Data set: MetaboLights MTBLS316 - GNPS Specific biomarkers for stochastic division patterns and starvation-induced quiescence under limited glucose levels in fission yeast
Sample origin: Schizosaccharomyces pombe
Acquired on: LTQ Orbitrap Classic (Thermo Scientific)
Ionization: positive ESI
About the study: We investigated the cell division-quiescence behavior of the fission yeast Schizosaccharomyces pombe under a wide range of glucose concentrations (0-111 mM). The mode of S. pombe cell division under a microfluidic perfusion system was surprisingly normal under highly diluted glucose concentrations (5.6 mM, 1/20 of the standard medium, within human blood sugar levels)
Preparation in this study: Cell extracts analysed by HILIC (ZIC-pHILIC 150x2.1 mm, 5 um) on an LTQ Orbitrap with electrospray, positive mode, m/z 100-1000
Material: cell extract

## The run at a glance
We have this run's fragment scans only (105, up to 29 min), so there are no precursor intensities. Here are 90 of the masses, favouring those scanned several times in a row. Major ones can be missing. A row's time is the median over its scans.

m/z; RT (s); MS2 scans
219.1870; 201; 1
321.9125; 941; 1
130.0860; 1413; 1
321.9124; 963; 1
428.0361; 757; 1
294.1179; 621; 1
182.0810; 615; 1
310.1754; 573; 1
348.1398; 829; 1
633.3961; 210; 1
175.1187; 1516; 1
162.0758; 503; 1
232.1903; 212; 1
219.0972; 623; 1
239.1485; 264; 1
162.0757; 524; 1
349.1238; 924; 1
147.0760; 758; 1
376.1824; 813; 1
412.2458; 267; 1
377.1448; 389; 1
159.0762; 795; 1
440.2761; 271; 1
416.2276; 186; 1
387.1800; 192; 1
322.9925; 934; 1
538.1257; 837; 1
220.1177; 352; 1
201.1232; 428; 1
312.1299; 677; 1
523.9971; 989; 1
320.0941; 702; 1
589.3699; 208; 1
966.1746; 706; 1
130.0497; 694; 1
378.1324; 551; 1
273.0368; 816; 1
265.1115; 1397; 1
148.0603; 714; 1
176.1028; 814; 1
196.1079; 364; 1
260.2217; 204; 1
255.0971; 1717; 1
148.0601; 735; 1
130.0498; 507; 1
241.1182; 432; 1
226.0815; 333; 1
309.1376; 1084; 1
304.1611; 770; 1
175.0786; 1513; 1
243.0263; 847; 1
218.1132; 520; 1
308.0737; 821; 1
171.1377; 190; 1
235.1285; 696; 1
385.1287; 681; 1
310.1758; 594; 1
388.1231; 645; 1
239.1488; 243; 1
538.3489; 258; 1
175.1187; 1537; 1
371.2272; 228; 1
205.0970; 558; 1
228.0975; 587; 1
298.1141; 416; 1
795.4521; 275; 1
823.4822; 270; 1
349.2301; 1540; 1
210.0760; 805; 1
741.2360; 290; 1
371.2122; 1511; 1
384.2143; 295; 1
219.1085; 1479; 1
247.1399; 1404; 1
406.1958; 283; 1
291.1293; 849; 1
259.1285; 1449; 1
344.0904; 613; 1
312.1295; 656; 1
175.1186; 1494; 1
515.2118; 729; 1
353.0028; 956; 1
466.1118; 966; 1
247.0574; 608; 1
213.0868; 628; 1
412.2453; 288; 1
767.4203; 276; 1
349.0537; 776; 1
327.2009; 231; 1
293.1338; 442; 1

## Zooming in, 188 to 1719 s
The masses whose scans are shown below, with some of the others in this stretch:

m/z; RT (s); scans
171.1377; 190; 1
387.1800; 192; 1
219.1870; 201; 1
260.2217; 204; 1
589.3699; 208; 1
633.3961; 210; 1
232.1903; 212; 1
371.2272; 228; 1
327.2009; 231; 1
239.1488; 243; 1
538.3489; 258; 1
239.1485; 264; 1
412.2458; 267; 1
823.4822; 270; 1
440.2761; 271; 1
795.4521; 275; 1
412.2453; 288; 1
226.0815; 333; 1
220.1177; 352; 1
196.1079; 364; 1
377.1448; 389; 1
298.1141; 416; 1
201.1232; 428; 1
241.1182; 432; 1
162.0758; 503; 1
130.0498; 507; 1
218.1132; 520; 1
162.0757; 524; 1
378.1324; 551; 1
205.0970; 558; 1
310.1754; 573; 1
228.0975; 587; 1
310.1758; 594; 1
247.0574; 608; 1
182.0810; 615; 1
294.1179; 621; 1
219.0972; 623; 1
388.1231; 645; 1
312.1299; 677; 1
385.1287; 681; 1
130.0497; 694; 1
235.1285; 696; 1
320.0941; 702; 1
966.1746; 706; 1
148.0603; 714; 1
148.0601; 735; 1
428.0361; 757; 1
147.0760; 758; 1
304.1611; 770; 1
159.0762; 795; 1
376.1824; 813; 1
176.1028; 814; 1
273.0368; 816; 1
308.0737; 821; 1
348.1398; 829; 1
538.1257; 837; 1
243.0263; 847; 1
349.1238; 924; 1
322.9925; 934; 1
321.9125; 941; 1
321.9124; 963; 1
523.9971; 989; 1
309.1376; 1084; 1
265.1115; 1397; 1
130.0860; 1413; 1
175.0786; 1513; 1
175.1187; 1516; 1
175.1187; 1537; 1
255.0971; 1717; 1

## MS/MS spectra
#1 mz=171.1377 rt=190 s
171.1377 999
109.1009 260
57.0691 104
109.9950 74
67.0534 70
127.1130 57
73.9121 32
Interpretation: Composition C10H19O2+; not identified further.
Structure candidates for C10H20O3 [M+H-H2O]+, most likely first:
- 2-hydroxyethyl octanoate, CCCCCCCC(=O)OCCO, p=0.20
- other, p=0.80
Peak assignments:
- 171.1377 = precursor
- 109.1009 = C8H13+
- 67.0534 = C5H7+
- 57.0691 = C4H9+

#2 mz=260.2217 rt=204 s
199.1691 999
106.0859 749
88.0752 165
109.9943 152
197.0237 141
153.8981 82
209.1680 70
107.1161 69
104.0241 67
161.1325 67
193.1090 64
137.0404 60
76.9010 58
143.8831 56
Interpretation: Tentative formulas, best first: C14H30NO3+, score 0.46. Fragments with one fitting formula: 106.0859 C4H12NO2+, 88.0752 C4H10NO+.

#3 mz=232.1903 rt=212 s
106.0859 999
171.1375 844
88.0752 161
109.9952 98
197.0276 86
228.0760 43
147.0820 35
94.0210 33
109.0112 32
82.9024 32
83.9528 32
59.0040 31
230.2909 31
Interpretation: [M+H]+ of C12H25NO3, probably N,N-bis(2-hydroxyethyl)octanamide, CCCCCCCC(=O)N(CCO)CCO. Likely class: Fatty Acyls.
Structure candidates for C12H25NO3 [M+H]+, most likely first:
- N,N-bis(2-hydroxyethyl)octanamide, CCCCCCCC(=O)N(CCO)CCO, p=0.76
- other, p=0.24
Peak assignments:
- 171.1375 = C10H19O2+
- 106.0859 = C4H12NO2+ (piece *N(CCO)CCO)
- 88.0752 = C4H10NO+

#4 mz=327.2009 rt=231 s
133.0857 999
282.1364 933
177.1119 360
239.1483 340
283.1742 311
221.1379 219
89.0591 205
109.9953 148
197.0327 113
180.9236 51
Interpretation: C14H30O8, seen as [M+H]+; assigned to heptaethylene glycol, OCCOCCOCCOCCOCCOCCOCCO. Likely class: Organooxygen compounds.
Structure candidates for C14H30O8 [M+H]+, most likely first:
- heptaethylene glycol, OCCOCCOCCOCCOCCOCCOCCO, p=0.93
- other, p=0.07
Peak assignments:
- 283.1742 = C12H27O7+
- 239.1483 = C10H23O6+ (piece *OCCOCCOCCOCCOCCO)
- 221.1379 = C10H21O5+ (piece *CCOCCOCCOCCOCCO)
- 177.1119 = C8H17O4+ (piece *CCOCCOCCOCCO)
- 133.0857 = C6H13O3+ (piece *CCOCCOCCO)
- 89.0591 = C4H9O2+ (piece *CCOCCO)

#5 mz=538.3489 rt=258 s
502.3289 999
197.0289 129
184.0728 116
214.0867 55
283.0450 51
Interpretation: A weak lead: LPC 18:1;O, C26H52NO8P, [M+H]+.
Peak assignments:
- 502.3289 = C26H49NO6P+
- 214.0867 = C13H12NO2+
- 184.0728 = C5H15NO4P+

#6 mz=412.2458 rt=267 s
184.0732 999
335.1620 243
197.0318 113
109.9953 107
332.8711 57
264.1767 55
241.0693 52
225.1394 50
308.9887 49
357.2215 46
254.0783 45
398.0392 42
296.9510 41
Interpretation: A weak lead: LPC 10:0, C18H38NO7P, [M+H]+.
Peak assignments:
- 335.1620 = C15H28O6P+
- 254.0783 = C8H17NO6P+
- 184.0732 = C5H15NO4P+

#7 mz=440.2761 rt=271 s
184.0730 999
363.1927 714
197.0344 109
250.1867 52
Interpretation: Probably LPC 12:0, C20H42NO7P, as [M+H]+.
Peak assignments:
- 363.1927 = C17H32O6P+
- 184.0730 = C5H15NO4P+

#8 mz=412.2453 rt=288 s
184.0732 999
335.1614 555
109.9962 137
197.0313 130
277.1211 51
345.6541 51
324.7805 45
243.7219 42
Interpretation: A weak lead: LPC 10:0, C18H38NO7P, [M+H]+.
Peak assignments:
- 335.1614 = C15H28O6P+
- 184.0732 = C5H15NO4P+

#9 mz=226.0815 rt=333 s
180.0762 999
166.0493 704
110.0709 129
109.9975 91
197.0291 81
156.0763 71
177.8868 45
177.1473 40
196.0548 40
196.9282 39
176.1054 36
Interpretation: Likely formula C9H11N3O4 ([M+H]+, ion C9H12N3O4+). Likely class: Carboxylic acids and derivatives.
Structure candidates for C9H11N3O4 [M+H]+, most likely first:
- 3-(1H-imidazol-5-yl)-2-(2-oxopropanoylamino)propanoic acid, CC(=O)C(=O)NC(Cc1cnc[nH]1)C(=O)O (in silico), p=0.12
- O=CCC(=O)NC(Cc1cnc[nH]1)C(=O)O (in silico), p=0.05
- other, p=0.83
Peak assignments:
- 180.0762 = C8H10N3O2+
- 166.0493 = C8H8NO3+
- 156.0763 = C6H10N3O2+
- 110.0709 = C5H8N3+
- 109.9975 = C3N3O2+

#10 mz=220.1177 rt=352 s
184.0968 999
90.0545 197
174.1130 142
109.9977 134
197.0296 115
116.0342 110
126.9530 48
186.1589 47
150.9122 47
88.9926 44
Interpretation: Tentatively pantothenic acid, CC(C)(CO)C(O)C(=O)NCCC(=O)O (C9H17NO5, [M+H]+).
Structure candidates for C9H17NO5 [M+H]+, most likely first:
- pantothenic acid, CC(C)(CO)C(O)C(=O)NCCC(=O)O, p=0.61
- 2-[(2,4-dihydroxy-3,3-dimethylbutanoyl)amino]propanoic acid, CC(NC(=O)C(O)C(C)(C)CO)C(=O)O, p=0.04
- other, p=0.35
Peak assignments:
- 184.0968 = C9H14NO3+
- 174.1130 = C8H16NO3+
- 116.0342 = C4H6NO3+
- 90.0545 = C3H8NO2+

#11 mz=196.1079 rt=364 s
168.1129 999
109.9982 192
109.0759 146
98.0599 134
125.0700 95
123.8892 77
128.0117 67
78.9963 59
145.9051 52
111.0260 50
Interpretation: Likely formula C9H13N3O2 ([M+H]+, ion C9H14N3O2+).
Structure candidates for C9H13N3O2 [M+H]+, most likely first:
- CCCc1c(C)nc(NC=O)[nH]c1=O (in silico), p=0.09
- CC1N=C2C(C)NC(=O)C(C)N2C1=O, p=0.08
- other, p=0.83
Peak assignments:
- 168.1129 = C8H14N3O+
- 125.0700 = C6H9N2O+
- 109.9982 = C3N3O2+
- 109.0759 = C6H9N2+
- 98.0599 = C5H8NO+

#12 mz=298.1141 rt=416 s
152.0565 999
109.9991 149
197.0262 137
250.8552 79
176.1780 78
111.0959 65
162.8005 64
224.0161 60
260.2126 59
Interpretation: Best ion formula, uncertain: C11H16N5O5+. A better scan would help confirm this.
Peak assignments:
- 152.0565 = C5H6N5O+

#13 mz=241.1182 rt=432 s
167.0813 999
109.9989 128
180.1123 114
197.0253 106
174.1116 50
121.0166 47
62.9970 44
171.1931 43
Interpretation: Tentative formulas, best first: C11H17N2O4+, score 0.12.

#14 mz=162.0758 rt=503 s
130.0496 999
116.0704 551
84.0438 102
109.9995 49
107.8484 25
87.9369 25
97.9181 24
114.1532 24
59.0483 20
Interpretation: Likely formula C6H11NO4 ([M+H]+, ion C6H12NO4+).
Structure candidates for C6H11NO4 [M+H]+, most likely first:
- Glutamic acid gamma methyl ester, COC(=O)CCC(N)C(=O)O, p=0.32
- other, p=0.68
Peak assignments:
- 130.0496 = C5H8NO3+
- 116.0704 = C5H10NO2+
- 84.0438 = C4H6NO+

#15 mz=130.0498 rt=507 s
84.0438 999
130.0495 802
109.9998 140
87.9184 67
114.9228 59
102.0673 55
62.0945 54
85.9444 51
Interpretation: Likely formula C5H7NO3 ([M+H]+, ion C5H8NO3+).
Structure candidates for C5H7NO3 [M+H]+, most likely first:
- Pyroglutamic acid, O=C1CCC(C(=O)O)N1, p=0.17
- other, p=0.83
Peak assignments:
- 130.0495 = precursor
- 84.0438 = C4H6NO+

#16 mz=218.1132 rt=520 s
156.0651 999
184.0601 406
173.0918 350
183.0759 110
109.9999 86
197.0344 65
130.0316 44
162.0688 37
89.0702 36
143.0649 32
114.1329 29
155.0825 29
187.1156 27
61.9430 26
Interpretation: Best ion formula, uncertain: C8H16N3O4+. This spectrum alone may not be enough to confirm it.
Peak assignments:
- 183.0759 = C8H11N2O3+
- 173.0918 = C7H13N2O3+
- 156.0651 = C7H10NO3+

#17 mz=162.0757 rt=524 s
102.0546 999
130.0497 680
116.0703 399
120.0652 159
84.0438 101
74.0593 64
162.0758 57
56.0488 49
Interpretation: Likely formula C6H11NO4 ([M+H]+, ion C6H12NO4+).
Peak assignments:
- 162.0758 = precursor
- 130.0497 = C5H8NO3+
- 120.0652 = C4H10NO3+
- 116.0703 = C5H10NO2+
- 102.0546 = C4H8NO2+
- 84.0438 = C4H6NO+
- 74.0593 = C3H8NO+
- 56.0488 = C3H6N+

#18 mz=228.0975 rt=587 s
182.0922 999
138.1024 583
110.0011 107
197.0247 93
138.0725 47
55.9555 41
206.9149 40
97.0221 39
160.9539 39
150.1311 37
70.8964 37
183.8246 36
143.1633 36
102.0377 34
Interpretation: Tentative formulas, best first: C9H14N3O4+, score 0.42. Losses from the precursor: CH2O2 to 182.0922.

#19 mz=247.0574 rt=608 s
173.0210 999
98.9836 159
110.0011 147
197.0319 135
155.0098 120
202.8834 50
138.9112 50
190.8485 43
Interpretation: Likely formula C6H15O8P ([M+H]+, ion C6H16O8P+).
Structure candidates for C6H15O8P [M+H]+, most likely first:
- glycero-3-phospho-(1'-glycerol), O=P(O)(OCC(O)CO)OCC(O)CO, p=0.46
- bis(1,3-dihydroxypropan-2-yl) hydrogen phosphate, O=P(O)(OC(CO)CO)OC(CO)CO, p=0.04
- O=P(O)(OCC(O)CO)OC(CO)CO, p=0.04
- other, p=0.46
Peak assignments:
- 173.0210 = C3H10O6P+
- 155.0098 = C3H8O5P+
- 98.9836 = H4O4P+

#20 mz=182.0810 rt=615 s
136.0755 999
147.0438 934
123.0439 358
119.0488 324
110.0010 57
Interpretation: C9H11NO3, seen as [M+H]+; assigned to Tyrosine, NC(Cc1ccc(O)cc1)C(=O)O.
Structure candidates for C9H11NO3 [M+H]+, most likely first:
- Tyrosine, NC(Cc1ccc(O)cc1)C(=O)O, p=0.93
- other, p=0.07
Peak assignments:
- 147.0438 = C9H7O2+
- 136.0755 = C8H10NO+ tyrosine immonium
- 123.0439 = C7H7O2+
- 119.0488 = C8H7O+

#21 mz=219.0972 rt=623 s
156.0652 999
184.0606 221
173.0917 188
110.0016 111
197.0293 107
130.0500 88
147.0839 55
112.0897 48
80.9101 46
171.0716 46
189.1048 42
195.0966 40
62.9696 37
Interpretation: Likely formula C8H14N2O5 ([M+H]+, ion C8H15N2O5+).
Peak assignments:
- 184.0606 = C8H10NO4+
- 173.0917 = C7H13N2O3+
- 156.0652 = C7H10NO3+
- 130.0500 = C5H8NO3+

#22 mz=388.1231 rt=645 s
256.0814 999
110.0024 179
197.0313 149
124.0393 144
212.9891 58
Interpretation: Losses from the precursor: C5H8O4 to 256.0814. Fragments with one fitting formula: 124.0393 C6H6NO2+.

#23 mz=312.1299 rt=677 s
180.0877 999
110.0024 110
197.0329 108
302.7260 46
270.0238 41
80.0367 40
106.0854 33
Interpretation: Best ion formula, uncertain: C12H18N5O5+.
Structure candidates for C12H17N5O5 [M+H]+, most likely first:
- N2,N2-Dimethylguanosine, CN(C)c1nc2c(ncn2C2OC(CO)C(O)C2O)c(=O)[nH]1, p=0.14
- other, p=0.86
Peak assignments:
- 180.0877 = C7H10N5O+

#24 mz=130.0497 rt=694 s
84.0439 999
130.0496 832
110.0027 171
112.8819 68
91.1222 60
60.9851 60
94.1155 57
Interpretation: Likely formula C5H7NO3 ([M+H]+, ion C5H8NO3+).
Structure candidates for C5H7NO3 [M+H]+, most likely first:
- Pyroglutamic acid, O=C1CCC(C(=O)O)N1, p=0.20
- other, p=0.80
Peak assignments:
- 130.0496 = precursor
- 84.0439 = C4H6NO+

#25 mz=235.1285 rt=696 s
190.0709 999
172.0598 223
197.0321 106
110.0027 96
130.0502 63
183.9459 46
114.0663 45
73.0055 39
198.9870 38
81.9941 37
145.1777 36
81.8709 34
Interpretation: Best ion formula, uncertain: C9H19N2O5+. This spectrum alone may not be enough to confirm it.
Structure candidates for C9H15NO5 [M+NH4]+, most likely first:
- 2-(butanoylamino)pentanedioic acid, CCCC(=O)NC(CCC(=O)O)C(=O)O, p=0.43
- other, p=0.57
Peak assignments:
- 190.0709 = C7H12NO5+
- 172.0598 = C7H10NO4+
- 130.0502 = C5H8NO3+

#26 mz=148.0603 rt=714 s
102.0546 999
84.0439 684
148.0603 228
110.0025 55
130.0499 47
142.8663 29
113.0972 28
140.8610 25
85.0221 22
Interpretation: C5H9NO4, seen as [M+H]+; assigned to glutamic acid, NC(CCC(=O)O)C(=O)O.
Structure candidates for C5H9NO4 [M+H]+, most likely first:
- glutamic acid, NC(CCC(=O)O)C(=O)O, p=0.90
- other, p=0.10
Peak assignments:
- 148.0603 = precursor
- 130.0499 = C5H8NO3+
- 102.0546 = C4H8NO2+
- 84.0439 = C4H6NO+

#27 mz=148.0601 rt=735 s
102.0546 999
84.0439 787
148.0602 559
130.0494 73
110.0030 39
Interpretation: Likely formula C5H9NO4 ([M+H]+, ion C5H10NO4+).
Structure candidates for C5H9NO4 [M+H]+, most likely first:
- glutamic acid, NC(CCC(=O)O)C(=O)O, p=0.36
- threo-beta-Methylaspartic acid, CC(C(=O)O)C(N)C(=O)O, p=0.10
- 2-hydroxy-5-methyl-1,3-oxazolidine-4-carboxylic acid, CC1OC(O)NC1C(=O)O, p=0.10
- other, p=0.44
Peak assignments:
- 148.0602 = precursor
- 130.0494 = C5H8NO3+
- 102.0546 = C4H8NO2+
- 84.0439 = C4H6NO+

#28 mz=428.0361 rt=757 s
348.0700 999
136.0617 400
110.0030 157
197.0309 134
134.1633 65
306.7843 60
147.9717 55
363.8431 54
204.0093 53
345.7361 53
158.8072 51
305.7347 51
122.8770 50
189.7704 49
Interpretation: Tentatively Adenosine 5'-diphosphate, Nc1ncnc2c1ncn2C1OC(COP(=O)(O)OP(=O)(O)O)C(O)C1O (C10H15N5O10P2, [M+H]+).
Structure candidates for C10H15N5O10P2 [M+H]+, most likely first:
- Adenosine 5'-diphosphate, Nc1ncnc2c1ncn2C1OC(COP(=O)(O)OP(=O)(O)O)C(O)C1O, p=0.64
- Adenosine 3',5'-diphosphate, Nc1ncnc2c1ncn2C1OC(COP(=O)(O)O)C(OP(=O)(O)O)C1O, p=0.04
- other, p=0.32
Peak assignments:
- 348.0700 = C10H15N5O7P+
- 136.0617 = C5H6N5+

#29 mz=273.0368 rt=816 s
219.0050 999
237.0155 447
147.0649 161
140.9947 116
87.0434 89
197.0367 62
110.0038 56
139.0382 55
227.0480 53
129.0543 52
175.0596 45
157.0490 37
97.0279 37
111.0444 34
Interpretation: Tentative formulas, best first: C7H14O9P+, score 0.58; C9H14KO7+, score 0.16. If C7H14O9P+: assigned product ions: 237.0155 C7H10O7P+, 219.0050 C7H8O6P+, 175.0596 C7H11O5+, 147.0649 C6H11O4+, 140.9947 C2H6O5P+, 139.0382 C7H7O3+, 129.0543 C6H9O3+, 87.0434 C4H7O2+. Losses from the precursor: 2 H2O to 237.0155, 3 H2O to 219.0050, C5H8O4 to 140.9947.

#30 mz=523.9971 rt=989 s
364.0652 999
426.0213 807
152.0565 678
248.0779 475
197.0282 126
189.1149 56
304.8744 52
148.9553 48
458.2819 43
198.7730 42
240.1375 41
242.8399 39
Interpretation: Composition C10H17N5O14P3+; not identified further.
Peak assignments:
- 426.0213 = C10H14N5O10P2+
- 304.8744 = C2N2O10P3+
- 152.0565 = C5H6N5O+
- 148.9553 = C3H3O3P2+

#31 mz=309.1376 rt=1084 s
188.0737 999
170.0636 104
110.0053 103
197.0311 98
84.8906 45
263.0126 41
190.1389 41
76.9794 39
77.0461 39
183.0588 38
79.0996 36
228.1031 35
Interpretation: Tentative formulas, best first: C14H21N4O2S+, score 0.14.

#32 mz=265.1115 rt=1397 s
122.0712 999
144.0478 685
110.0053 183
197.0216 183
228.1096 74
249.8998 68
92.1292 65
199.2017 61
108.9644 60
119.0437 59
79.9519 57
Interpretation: Best ion formula, uncertain: C12H17N4OS+. Likely class: Diazines.
Peak assignments:
- 144.0478 = C6H10NOS+
- 122.0712 = C6H8N3+
- 110.0053 = C5H4NS+

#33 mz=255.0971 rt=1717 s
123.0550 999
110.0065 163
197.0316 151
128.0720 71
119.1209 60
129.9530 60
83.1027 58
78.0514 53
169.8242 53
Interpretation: Composition C11H15N2O5+; not identified further. A better scan would help confirm this.
Peak assignments:
- 123.0550 = C6H7N2O+

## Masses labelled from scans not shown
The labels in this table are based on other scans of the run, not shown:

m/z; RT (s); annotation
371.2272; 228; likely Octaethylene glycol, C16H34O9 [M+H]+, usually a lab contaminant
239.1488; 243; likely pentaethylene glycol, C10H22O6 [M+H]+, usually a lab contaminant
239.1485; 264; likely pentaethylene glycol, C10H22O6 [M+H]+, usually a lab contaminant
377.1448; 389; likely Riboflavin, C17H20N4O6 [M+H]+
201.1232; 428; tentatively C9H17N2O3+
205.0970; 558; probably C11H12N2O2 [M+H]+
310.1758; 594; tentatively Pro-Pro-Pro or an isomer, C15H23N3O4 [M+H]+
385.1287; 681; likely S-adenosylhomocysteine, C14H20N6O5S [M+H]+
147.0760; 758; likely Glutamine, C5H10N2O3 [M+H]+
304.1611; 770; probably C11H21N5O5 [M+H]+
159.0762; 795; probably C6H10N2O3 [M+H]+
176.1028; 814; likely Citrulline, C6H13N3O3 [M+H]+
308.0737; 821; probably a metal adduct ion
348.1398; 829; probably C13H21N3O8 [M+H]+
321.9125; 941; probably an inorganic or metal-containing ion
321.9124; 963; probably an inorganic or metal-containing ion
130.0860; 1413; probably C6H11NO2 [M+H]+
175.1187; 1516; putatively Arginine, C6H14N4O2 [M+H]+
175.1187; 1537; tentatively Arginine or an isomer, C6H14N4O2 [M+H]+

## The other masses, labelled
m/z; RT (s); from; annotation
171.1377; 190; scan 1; C10H19O2+
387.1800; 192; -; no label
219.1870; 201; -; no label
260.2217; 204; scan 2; no label
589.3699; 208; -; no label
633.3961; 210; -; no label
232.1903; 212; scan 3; likely N,N-bis(2-hydroxyethyl)octanamide, C12H25NO3 [M+H]+, usually a lab contaminant
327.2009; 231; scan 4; heptaethylene glycol, C14H30O8 [M+H]+, usually a lab contaminant
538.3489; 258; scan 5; tentatively LPC 18:1;O, C26H52NO8P [M+H]+
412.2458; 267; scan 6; tentatively LPC 10:0, C18H38NO7P [M+H]+
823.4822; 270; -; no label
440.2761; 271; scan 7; likely LPC 12:0, C20H42NO7P [M+H]+, often an added standard
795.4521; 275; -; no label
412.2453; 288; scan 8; tentatively LPC 10:0, C18H38NO7P [M+H]+
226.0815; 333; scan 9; probably C9H11N3O4 [M+H]+
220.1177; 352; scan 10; tentatively pantothenic acid, C9H17NO5 [M+H]+
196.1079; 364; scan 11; probably C9H13N3O2 [M+H]+
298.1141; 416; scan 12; tentatively C11H16N5O5+
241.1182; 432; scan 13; no label
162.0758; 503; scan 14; probably C6H11NO4 [M+H]+
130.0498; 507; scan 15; probably C5H7NO3 [M+H]+
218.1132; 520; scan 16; tentatively C8H16N3O4+
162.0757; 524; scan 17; probably C6H11NO4 [M+H]+
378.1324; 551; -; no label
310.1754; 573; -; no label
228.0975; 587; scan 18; no label
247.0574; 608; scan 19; probably C6H15O8P [M+H]+
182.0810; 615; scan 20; Tyrosine, C9H11NO3 [M+H]+
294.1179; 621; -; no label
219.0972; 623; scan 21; probably C8H14N2O5 [M+H]+
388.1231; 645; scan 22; no label
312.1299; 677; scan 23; tentatively C12H18N5O5+
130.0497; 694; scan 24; probably C5H7NO3 [M+H]+
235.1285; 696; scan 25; tentatively C9H19N2O5+
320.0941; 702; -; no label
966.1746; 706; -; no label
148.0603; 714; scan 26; glutamic acid, C5H9NO4 [M+H]+
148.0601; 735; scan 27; probably C5H9NO4 [M+H]+
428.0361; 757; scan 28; tentatively Adenosine 5'-diphosphate, C10H15N5O10P2 [M+H]+
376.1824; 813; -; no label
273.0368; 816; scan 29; no label
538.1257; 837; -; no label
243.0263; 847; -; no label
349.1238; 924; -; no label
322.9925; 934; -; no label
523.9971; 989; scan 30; C10H17N5O14P3+
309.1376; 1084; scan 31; no label
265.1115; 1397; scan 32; tentatively C12H17N4OS+
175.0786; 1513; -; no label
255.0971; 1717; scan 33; probably C11H15N2O5+